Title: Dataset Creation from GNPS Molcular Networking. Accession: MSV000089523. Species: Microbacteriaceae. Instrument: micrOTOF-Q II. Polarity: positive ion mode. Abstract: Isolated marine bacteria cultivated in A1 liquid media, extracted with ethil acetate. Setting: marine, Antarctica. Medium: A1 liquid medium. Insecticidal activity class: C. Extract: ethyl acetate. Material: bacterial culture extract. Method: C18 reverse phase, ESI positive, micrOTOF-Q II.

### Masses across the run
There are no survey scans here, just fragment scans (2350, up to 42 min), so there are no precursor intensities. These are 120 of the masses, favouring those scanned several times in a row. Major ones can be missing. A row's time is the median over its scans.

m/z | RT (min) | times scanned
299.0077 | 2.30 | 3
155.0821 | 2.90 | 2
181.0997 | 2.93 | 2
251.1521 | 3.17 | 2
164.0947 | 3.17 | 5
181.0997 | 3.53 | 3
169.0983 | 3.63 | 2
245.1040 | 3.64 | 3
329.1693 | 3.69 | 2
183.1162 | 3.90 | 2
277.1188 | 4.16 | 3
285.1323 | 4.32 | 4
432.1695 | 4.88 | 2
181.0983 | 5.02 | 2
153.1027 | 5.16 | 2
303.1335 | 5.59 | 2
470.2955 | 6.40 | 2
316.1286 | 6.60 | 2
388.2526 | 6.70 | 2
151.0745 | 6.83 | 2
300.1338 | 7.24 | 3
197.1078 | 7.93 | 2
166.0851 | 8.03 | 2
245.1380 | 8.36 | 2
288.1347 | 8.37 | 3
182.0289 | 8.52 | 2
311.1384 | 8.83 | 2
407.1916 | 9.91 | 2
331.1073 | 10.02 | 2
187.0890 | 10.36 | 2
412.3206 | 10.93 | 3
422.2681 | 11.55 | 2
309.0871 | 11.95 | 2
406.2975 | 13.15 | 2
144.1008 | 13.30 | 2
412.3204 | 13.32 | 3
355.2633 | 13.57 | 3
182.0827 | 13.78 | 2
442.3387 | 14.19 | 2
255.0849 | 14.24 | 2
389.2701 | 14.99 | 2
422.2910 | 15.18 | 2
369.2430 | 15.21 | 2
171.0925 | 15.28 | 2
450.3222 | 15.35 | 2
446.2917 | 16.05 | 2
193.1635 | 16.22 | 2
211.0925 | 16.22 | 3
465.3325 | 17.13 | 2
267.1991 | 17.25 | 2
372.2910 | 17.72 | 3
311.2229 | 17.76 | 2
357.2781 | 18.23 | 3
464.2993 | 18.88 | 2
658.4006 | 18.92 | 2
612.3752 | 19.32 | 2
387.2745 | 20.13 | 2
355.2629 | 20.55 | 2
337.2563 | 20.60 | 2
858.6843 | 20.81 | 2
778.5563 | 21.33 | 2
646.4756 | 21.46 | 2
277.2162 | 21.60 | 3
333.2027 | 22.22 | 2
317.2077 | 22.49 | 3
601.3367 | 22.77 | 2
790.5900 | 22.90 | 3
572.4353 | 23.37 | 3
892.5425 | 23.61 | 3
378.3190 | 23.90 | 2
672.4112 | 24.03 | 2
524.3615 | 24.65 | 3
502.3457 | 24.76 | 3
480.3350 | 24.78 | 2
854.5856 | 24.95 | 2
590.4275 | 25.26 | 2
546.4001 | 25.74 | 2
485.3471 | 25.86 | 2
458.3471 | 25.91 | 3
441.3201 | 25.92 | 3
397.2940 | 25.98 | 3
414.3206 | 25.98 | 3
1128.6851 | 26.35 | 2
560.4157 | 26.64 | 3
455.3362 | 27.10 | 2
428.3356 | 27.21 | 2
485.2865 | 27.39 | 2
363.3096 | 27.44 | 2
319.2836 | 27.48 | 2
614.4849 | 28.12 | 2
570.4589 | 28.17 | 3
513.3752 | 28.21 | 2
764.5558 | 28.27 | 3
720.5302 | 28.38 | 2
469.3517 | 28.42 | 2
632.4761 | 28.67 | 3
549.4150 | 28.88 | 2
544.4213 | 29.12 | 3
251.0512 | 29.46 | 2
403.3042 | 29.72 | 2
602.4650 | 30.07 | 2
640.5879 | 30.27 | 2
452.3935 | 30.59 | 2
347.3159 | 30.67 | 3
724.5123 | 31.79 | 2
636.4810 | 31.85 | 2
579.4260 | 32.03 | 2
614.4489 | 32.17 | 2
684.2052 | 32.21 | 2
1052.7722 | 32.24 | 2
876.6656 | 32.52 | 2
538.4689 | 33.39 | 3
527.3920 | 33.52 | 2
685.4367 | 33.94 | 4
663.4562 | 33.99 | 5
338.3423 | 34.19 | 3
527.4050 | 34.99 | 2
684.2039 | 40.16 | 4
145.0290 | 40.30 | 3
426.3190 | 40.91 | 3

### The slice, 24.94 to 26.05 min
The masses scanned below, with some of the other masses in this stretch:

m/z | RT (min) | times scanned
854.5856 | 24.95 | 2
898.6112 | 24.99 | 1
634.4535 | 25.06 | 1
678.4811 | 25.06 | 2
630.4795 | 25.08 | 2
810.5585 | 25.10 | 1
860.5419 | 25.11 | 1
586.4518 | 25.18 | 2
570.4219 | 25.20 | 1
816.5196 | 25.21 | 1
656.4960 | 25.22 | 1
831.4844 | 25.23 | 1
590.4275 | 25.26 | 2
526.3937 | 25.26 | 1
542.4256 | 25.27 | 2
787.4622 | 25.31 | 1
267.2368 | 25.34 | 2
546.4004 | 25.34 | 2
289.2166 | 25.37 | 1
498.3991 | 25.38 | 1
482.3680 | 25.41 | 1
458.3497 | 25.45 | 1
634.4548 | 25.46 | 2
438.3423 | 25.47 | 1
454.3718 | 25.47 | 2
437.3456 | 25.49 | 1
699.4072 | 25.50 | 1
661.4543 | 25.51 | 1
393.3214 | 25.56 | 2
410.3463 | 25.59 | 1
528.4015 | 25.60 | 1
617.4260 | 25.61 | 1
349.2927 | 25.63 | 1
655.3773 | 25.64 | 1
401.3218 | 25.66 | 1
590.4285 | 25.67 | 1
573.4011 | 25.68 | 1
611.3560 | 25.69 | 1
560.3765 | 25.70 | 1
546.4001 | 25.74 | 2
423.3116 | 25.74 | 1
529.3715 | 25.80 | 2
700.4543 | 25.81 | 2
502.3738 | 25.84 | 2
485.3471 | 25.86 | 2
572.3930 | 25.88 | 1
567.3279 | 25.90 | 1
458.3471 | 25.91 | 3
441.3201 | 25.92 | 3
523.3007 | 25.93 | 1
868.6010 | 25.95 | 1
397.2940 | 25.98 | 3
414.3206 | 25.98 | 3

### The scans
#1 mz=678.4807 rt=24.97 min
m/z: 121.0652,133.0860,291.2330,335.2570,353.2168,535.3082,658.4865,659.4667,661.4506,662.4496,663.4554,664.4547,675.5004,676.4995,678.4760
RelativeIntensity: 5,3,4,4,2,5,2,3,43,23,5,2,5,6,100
Losses from the precursor: NH3 to 661.4506. Small ions: 133.0860 C6H13O3+. Formula: undetermined. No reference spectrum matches.

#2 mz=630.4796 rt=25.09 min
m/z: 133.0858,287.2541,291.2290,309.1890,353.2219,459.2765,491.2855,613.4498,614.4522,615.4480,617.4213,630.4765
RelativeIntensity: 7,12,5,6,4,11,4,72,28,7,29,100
[M+NH4]+ of C31H64O11; a weak lead is CCCCCCCCCCCOCCOCCOCCOCCOCCOCCOCCOCCOCCOCCO or something close to it. (p = 0.50). Class: Organooxygen compounds.
Annotated peaks:
- 133.0858 C6H13O3+
- 291.2290 C19H31O2+
- 309.1890 C14H29O7+
- 459.2765 C20H43O11+ (C11H25N lost)
- 613.4498 C31H65O11+ (NH3 lost)
- 630.4765 C31H68NO11+ precursor

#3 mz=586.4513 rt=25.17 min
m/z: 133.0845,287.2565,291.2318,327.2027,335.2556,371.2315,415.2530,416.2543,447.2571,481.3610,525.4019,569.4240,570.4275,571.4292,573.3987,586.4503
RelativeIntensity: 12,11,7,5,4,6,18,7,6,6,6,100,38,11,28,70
Likely formula C29H60O10 ([M+NH4]+, ion C29H64NO10+). (p = 0.82). Class: Organooxygen compounds.
Chance of each structure for C29H60O10 [M+NH4]+:
- CCCCCCCCCCCOCCOCCOCCOCCOCCOCCOCCOCCOCCO: 0.49
- none of these: 0.51
Annotated peaks:
- 133.0845 C6H13O3+
- 287.2565 C17H35O3+
- 291.2318 C19H31O2+
- 415.2530 C18H39O10+ (C11H25N lost)
- 569.4240 C29H61O10+ (NH3 lost)
- 586.4503 C29H64NO10+ precursor

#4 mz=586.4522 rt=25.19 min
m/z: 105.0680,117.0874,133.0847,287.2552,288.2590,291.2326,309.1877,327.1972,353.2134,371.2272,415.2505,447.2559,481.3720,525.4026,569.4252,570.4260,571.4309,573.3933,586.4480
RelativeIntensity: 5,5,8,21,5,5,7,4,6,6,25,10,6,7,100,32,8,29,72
Likely formula C29H60O10 ([M+NH4]+, ion C29H64NO10+). (p = 0.82).
Chance of each structure for C29H60O10 [M+NH4]+:
- CCCCCCCCCCCOCCOCCOCCOCCOCCOCCOCCOCCOCCO: 0.49
- none of these: 0.51
Annotated peaks:
- 133.0847 C6H13O3+
- 287.2552 C17H35O3+
- 309.1877 C14H29O7+
- 371.2272 C16H35O9+
- 415.2505 C18H39O10+ (C11H25N lost)
- 481.3720 C25H53O8+ (C4H11NO2 lost)
- 569.4252 C29H61O10+ (NH3 lost)
- 586.4480 C29H64NO10+ precursor

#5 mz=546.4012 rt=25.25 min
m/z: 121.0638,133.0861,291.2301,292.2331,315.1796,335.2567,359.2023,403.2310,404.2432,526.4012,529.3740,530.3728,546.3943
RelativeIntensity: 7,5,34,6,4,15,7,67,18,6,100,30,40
Best ion formula, uncertain: C29H56NO8+. This spectrum alone may not be enough to confirm it.

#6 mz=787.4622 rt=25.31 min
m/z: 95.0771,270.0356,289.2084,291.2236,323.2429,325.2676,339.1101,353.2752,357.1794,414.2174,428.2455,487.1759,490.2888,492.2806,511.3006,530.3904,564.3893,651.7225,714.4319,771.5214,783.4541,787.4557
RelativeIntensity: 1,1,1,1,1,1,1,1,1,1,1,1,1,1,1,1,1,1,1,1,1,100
Best ion formula, uncertain: C39H72KO13+. This ion alone may not settle the call.

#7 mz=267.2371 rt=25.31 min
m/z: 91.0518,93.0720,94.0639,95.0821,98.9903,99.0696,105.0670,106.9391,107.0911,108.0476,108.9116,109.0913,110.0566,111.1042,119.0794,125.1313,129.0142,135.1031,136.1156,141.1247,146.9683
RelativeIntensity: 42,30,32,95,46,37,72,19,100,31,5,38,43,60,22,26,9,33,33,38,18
Formula: undetermined. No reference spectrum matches.

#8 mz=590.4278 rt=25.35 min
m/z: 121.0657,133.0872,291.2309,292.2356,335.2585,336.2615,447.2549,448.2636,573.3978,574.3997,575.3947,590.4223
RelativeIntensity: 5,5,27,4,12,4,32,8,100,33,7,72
Best ion formula, uncertain: C31H60NO9+. (p = 0.57).
Chance of each structure for C31H56O9 [M+NH4]+:
- CCCCCCCCCc1ccc(OCCOCCOCCOCCOCCOCCOCCOCCO)cc1: 0.13
- CCCCCCC(C)(C)c1ccc(OCCOCCOCCOCCOCCOCCOCCOCCO)cc1: 0.07
- none of these: 0.80
Annotated peaks:
- 291.2309 C19H31O2+
- 447.2549 C22H39O9+ (C9H21N lost)
- 573.3978 C31H57O9+ (NH3 lost)
- 590.4223 C31H60NO9+ precursor

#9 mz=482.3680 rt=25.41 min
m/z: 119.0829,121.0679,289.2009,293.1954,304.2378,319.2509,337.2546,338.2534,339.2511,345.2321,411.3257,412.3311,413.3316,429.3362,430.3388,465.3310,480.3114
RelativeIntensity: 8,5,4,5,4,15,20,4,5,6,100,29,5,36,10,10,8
Tentative formulas, best first: C28H52NO3S+ 0.34. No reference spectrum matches.

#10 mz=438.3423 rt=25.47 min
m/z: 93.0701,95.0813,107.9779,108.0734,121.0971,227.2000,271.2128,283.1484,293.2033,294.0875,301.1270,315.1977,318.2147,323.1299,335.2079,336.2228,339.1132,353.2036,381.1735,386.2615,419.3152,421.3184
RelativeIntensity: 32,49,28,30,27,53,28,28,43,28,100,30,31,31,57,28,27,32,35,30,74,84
Small ions: 93.0701 C7H9+. Formula: undetermined. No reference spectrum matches.

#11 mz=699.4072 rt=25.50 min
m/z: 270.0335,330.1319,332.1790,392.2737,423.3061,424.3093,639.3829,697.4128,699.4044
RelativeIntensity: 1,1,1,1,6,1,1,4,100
Best ion formula, uncertain: C38H60NaO10+. (p = 0.71).
Annotated peaks:
- 423.3061 C23H44NaO5+
- 639.3829 C36H56NaO8+ (C2H4O2 lost)
- 699.4044 C38H60NaO10+ precursor

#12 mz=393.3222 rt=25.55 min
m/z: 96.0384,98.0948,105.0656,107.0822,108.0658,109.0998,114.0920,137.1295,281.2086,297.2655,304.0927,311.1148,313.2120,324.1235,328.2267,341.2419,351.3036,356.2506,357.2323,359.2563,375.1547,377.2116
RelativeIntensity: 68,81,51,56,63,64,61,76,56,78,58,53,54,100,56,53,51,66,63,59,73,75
Small ions: 108.0658 C3H10NO3+, 105.0656 C3H9N2O2+. Formula: undetermined. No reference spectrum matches.

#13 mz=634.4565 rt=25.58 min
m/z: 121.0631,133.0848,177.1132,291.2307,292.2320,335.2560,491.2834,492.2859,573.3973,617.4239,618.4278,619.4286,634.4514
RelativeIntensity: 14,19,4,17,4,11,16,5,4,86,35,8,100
[M+NH4]+ of C33H60O10; best candidate, uncertain: Nonoxynol-9, CCCCCCCCCc1ccc(OCCOCCOCCOCCOCCOCCOCCOCCOCCO)cc1. (p = 0.52).
Chance of each structure for C33H60O10 [M+NH4]+:
- Nonoxynol-9, CCCCCCCCCc1ccc(OCCOCCOCCOCCOCCOCCOCCOCCOCCO)cc1: 0.52
- CCC(C)CCC(CC)c1ccc(OCCOCCOCCOCCOCCOCCOCCOCCOCCO)cc1: 0.08
- CCC(C)CC(C)(CC)c1ccc(OCCOCCOCCOCCOCCOCCOCCOCCOCCO)cc1: 0.07
- CCCCCCC(C)(C)c1ccc(OCCOCCOCCOCCOCCOCCOCCOCCOCCO)cc1: 0.03
- none of these: 0.30
Annotated peaks:
- 133.0848 C6H13O3+
- 291.2307 C19H31O2+
- 335.2560 C21H35O3+
- 491.2834 C24H43O10+ (C9H21N lost)
- 573.3973 C31H57O9+ (C2H7NO lost)
- 617.4239 C33H61O10+ (NH3 lost)
- 634.4514 C33H64NO10+ precursor

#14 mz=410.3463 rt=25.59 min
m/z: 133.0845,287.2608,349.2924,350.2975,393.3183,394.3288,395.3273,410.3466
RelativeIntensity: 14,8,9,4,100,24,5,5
Losses from the precursor: NH3 to 393.3183. Tentative formulas, best first: C25H48NOS+ 0.28. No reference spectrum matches.

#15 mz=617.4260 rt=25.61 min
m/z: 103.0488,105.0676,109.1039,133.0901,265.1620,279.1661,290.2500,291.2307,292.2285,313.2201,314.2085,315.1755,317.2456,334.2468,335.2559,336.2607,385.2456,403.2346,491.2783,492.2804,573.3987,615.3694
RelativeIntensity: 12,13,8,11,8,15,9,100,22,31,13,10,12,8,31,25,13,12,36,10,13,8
Best ion formula, uncertain: C33H61O10+. This ion alone may not settle the call.

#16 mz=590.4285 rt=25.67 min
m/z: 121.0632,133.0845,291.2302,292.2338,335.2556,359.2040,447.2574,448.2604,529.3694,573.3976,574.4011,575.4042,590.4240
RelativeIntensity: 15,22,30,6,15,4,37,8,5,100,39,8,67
Best ion formula, uncertain: C31H60NO9+. (p = 0.57).
Chance of each structure for C31H56O9 [M+NH4]+:
- CCCCCCCCCc1ccc(OCCOCCOCCOCCOCCOCCOCCOCCO)cc1: 0.13
- CCCCCCC(C)(C)c1ccc(OCCOCCOCCOCCOCCOCCOCCOCCO)cc1: 0.07
- none of these: 0.80
Annotated peaks:
- 121.0632 C8H9O+
- 291.2302 C19H31O2+
- 359.2040 C18H31O7+
- 447.2574 C22H39O9+ (C9H21N lost)
- 529.3694 C29H53O8+ (C2H7NO lost)
- 573.3976 C31H57O9+ (NH3 lost)
- 590.4240 C31H60NO9+ precursor

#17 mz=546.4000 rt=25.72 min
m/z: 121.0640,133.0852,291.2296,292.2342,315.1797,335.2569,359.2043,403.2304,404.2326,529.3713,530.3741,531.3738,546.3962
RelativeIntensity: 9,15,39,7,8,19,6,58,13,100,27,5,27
Likely formula C29H52O8 ([M+NH4]+, ion C29H56NO8+). (p = 0.89).
Chance of each structure for C29H52O8 [M+NH4]+:
- CCCCCCC(C)(C)c1ccc(OCCOCCOCCOCCOCCOCCOCCO)cc1: 0.08
- CCCCCCCCCc1ccc(OCCOCCOCCOCCOCCOCCOCCO)cc1: 0.05
- none of these: 0.87
Annotated peaks:
- 121.0640 C8H9O+
- 291.2296 C19H31O2+
- 315.1797 C16H27O6+
- 359.2043 C18H31O7+ (C11H25NO lost)
- 403.2304 C20H35O8+ (C9H21N lost)
- 529.3713 C29H53O8+ (NH3 lost)
- 546.3962 C29H56NO8+ precursor

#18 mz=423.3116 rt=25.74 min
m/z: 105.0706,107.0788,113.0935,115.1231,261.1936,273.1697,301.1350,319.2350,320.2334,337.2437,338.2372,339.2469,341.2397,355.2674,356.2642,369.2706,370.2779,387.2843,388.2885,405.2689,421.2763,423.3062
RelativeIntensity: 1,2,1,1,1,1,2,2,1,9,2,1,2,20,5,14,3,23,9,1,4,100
Best ion formula, uncertain: C25H43O5+.

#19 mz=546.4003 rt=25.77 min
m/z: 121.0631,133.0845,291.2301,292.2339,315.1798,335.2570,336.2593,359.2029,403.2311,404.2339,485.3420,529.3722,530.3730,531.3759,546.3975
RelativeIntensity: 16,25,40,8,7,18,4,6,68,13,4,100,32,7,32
Likely formula C29H52O8 ([M+NH4]+, ion C29H56NO8+). (p = 0.89).
Chance of each structure for C29H52O8 [M+NH4]+:
- CCCCCCC(C)(C)c1ccc(OCCOCCOCCOCCOCCOCCOCCO)cc1: 0.08
- CCCCCCCCCc1ccc(OCCOCCOCCOCCOCCOCCOCCO)cc1: 0.05
- none of these: 0.87
Annotated peaks:
- 291.2301 C19H31O2+
- 315.1798 C16H27O6+
- 359.2029 C18H31O7+ (C11H25NO lost)
- 403.2311 C20H35O8+ (C9H21N lost)
- 529.3722 C29H53O8+ (NH3 lost)
- 546.3975 C29H56NO8+ precursor

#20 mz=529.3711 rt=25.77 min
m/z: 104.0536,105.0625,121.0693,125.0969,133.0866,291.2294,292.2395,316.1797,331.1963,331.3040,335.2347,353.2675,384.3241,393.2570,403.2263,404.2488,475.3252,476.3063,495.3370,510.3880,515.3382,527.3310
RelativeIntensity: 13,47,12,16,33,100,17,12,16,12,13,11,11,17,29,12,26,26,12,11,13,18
Best ion formula, uncertain: C29H53O8+. This ion alone may not settle the call.

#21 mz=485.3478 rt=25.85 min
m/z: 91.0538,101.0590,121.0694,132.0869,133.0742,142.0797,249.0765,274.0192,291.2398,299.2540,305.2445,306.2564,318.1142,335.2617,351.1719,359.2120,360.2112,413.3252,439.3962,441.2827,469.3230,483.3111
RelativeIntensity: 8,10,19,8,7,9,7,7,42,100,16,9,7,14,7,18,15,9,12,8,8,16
Composition C27H49O7+; not identified further. This ion alone may not settle the call. Much of the strong signal is not assigned to this ion.

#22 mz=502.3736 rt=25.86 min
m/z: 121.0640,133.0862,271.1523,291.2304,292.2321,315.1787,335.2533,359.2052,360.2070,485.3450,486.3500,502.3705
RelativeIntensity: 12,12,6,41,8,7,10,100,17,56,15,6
Likely formula C27H48O7 ([M+NH4]+, ion C27H52NO7+). (p = 0.95).
Chance of each structure for C27H48O7 [M+NH4]+:
- CCCCCCC(C)(C)c1ccc(OCCOCCOCCOCCOCCOCCO)cc1: 0.16
- CCCCCCCCCc1ccc(OCCOCCOCCOCCOCCOCCO)cc1: 0.04
- none of these: 0.80
Annotated peaks:
- 121.0640 C8H9O+
- 271.1523 C14H23O5+
- 315.1787 C16H27O6+ (C11H25NO lost)
- 359.2052 C18H31O7+ (C9H21N lost)
- 485.3450 C27H49O7+ (NH3 lost)
- 502.3705 C27H52NO7+ precursor

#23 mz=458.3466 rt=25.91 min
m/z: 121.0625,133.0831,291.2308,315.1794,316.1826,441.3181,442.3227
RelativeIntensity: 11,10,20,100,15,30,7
Likely formula C25H44O6 ([M+NH4]+, ion C25H48NO6+). (p = 0.93).
Chance of each structure for C25H44O6 [M+NH4]+:
- CCCCCCC(C)(C)c1ccc(OCCOCCOCCOCCOCCO)cc1: 0.26
- CCCCCCCCCc1ccc(OCCOCCOCCOCCOCCO)cc1: 0.11
- CCCCCC(C)(CC)c1ccc(OCCOCCOCCOCCOCCO)cc1: 0.04
- none of these: 0.59
Annotated peaks:
- 315.1794 C16H27O6+ (C9H21N lost)
- 441.3181 C25H45O6+ (NH3 lost)

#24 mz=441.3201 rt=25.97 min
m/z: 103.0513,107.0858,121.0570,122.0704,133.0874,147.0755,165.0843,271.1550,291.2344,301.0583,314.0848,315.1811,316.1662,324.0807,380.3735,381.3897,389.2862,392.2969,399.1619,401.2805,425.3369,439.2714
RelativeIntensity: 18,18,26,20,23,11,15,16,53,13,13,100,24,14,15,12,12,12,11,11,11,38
Appears at about the same time as scan 23, and together they fit one molecule, C25H44O6, as [M+NH4]+ there and [M+H]+ here. From this scan alone: Small ions: 147.0755 C5H11N2O3+, 122.0704 C6H8N3+, 107.0858 C8H11+. Formula: undetermined. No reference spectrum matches.

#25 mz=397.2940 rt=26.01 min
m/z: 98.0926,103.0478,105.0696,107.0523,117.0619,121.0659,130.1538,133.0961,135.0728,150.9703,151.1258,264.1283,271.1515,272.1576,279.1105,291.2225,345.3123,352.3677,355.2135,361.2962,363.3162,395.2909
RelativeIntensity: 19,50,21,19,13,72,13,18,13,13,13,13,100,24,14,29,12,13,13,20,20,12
Small ions: 133.0961 C5H13N2O2+, 105.0696 C8H9+. Formula: undetermined. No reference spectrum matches.

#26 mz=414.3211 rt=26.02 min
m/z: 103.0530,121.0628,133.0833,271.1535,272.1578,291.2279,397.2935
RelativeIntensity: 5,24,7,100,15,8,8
[M+NH4]+ of C23H40O5; a weak lead is CCCCCCC(C)(C)c1ccc(OCCOCCOCCOCCO)cc1 or something close to it. (p = 0.51).
Chance of each structure for C23H40O5 [M+NH4]+:
- CCCCCCC(C)(C)c1ccc(OCCOCCOCCOCCO)cc1: 0.41
- none of these: 0.59
Annotated peaks:
- 103.0530 C8H7+
- 271.1535 C14H23O5+ (C9H21N lost)
- 397.2935 C23H41O5+ (NH3 lost)

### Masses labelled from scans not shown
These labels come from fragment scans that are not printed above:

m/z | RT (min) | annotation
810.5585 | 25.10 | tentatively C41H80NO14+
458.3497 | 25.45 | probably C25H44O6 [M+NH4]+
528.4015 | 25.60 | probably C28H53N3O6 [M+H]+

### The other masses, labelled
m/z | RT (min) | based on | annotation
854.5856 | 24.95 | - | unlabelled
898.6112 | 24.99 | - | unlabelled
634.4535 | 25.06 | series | likely an ethoxylated polymer, one of a series with steps of C2H4O
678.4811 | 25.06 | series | likely an ethoxylated polymer, one of a series with steps of C2H4O
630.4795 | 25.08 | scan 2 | tentatively CCCCCCCCCCCOCCOCCOCCOCCOCCOCCOCCOCCOCCOCCO or an isomer, C31H64O11 [M+NH4]+, usually a lab contaminant
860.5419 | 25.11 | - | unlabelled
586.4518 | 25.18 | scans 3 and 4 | probably C29H60O10 [M+NH4]+, in a PEG-type series, so probably a contaminant
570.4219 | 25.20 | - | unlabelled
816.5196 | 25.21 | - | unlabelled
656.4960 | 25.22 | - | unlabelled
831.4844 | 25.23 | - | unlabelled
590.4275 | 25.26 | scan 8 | tentatively C31H60NO9+, in a PEG-type series, so probably a contaminant
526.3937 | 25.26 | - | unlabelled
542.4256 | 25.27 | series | likely an ethoxylated polymer, one of a series with steps of C2H4O
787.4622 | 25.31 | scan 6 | tentatively C39H72KO13+
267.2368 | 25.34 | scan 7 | unlabelled
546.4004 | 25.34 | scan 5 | tentatively C29H56NO8+, in a PEG-type series, so probably a contaminant
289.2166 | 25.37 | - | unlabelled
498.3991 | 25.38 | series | likely an ethoxylated polymer, one of a series with steps of C2H4O
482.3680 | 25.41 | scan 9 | unlabelled
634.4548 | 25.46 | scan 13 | tentatively Nonoxynol-9, C33H60O10 [M+NH4]+, usually a lab contaminant
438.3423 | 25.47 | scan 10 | unlabelled
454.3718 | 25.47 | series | likely an ethoxylated polymer, one of a series with steps of C2H4O
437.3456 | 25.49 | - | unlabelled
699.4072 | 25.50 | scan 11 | tentatively C38H60NaO10+
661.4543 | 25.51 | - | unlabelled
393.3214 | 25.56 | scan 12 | unlabelled
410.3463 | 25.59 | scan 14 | unlabelled
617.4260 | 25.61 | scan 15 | tentatively C33H61O10+
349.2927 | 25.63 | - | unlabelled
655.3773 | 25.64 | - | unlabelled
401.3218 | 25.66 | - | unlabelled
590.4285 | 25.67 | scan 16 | tentatively C31H60NO9+, in a PEG-type series, so probably a contaminant
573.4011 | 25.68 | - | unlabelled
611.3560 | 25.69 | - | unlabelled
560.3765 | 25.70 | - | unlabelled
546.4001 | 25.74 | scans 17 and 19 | probably C29H52O8 [M+NH4]+, in a PEG-type series, so probably a contaminant
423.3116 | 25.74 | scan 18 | tentatively C25H43O5+
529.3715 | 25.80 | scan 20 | tentatively C29H53O8+, in a PEG-type series, so probably a contaminant
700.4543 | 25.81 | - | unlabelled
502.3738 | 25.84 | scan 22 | probably C27H48O7 [M+NH4]+, in a PEG-type series, so probably a contaminant
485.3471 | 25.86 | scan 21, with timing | probably [M+H]+ of the molecule that gives 502.3738 (C27H48O7), in a PEG-type series, so probably a contaminant
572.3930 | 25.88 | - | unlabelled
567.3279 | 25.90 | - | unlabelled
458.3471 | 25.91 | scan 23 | probably C25H44O6 [M+NH4]+, in a PEG-type series, so probably a contaminant
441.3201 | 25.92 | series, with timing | probably [M+H]+ of the molecule that gives 458.3471 (C25H44O6), in a PEG-type series, so probably a contaminant
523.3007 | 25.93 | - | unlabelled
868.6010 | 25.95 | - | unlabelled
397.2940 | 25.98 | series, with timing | probably [M+H]+ of the molecule that gives 414.3206 (tentatively CCCCCCC(C)(C)c1ccc(OCCOCCOCCOCCO)cc1 or an isomer), usually a lab contaminant
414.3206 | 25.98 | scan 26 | tentatively CCCCCCC(C)(C)c1ccc(OCCOCCOCCOCCO)cc1 or an isomer, C23H40O5 [M+NH4]+, usually a lab contaminant

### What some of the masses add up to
- At 25.84 min, 2 masses probably come from one molecule, C27H48O7, in a PEG-type series, so probably a contaminant: 502.3738 [M+NH4]+ and 485.3471 [M+H]+.
- At 25.91 min, 2 masses probably come from one molecule, C25H44O6, in a PEG-type series, so probably a contaminant: 458.3471 [M+NH4]+ and 441.3201 [M+H]+.
- At 25.98 min, 2 masses probably come from one molecule, tentatively CCCCCCC(C)(C)c1ccc(OCCOCCOCCOCCO)cc1 or an isomer (C23H40O5), usually a lab contaminant: 414.3206 [M+NH4]+ and 397.2940 [M+H]+.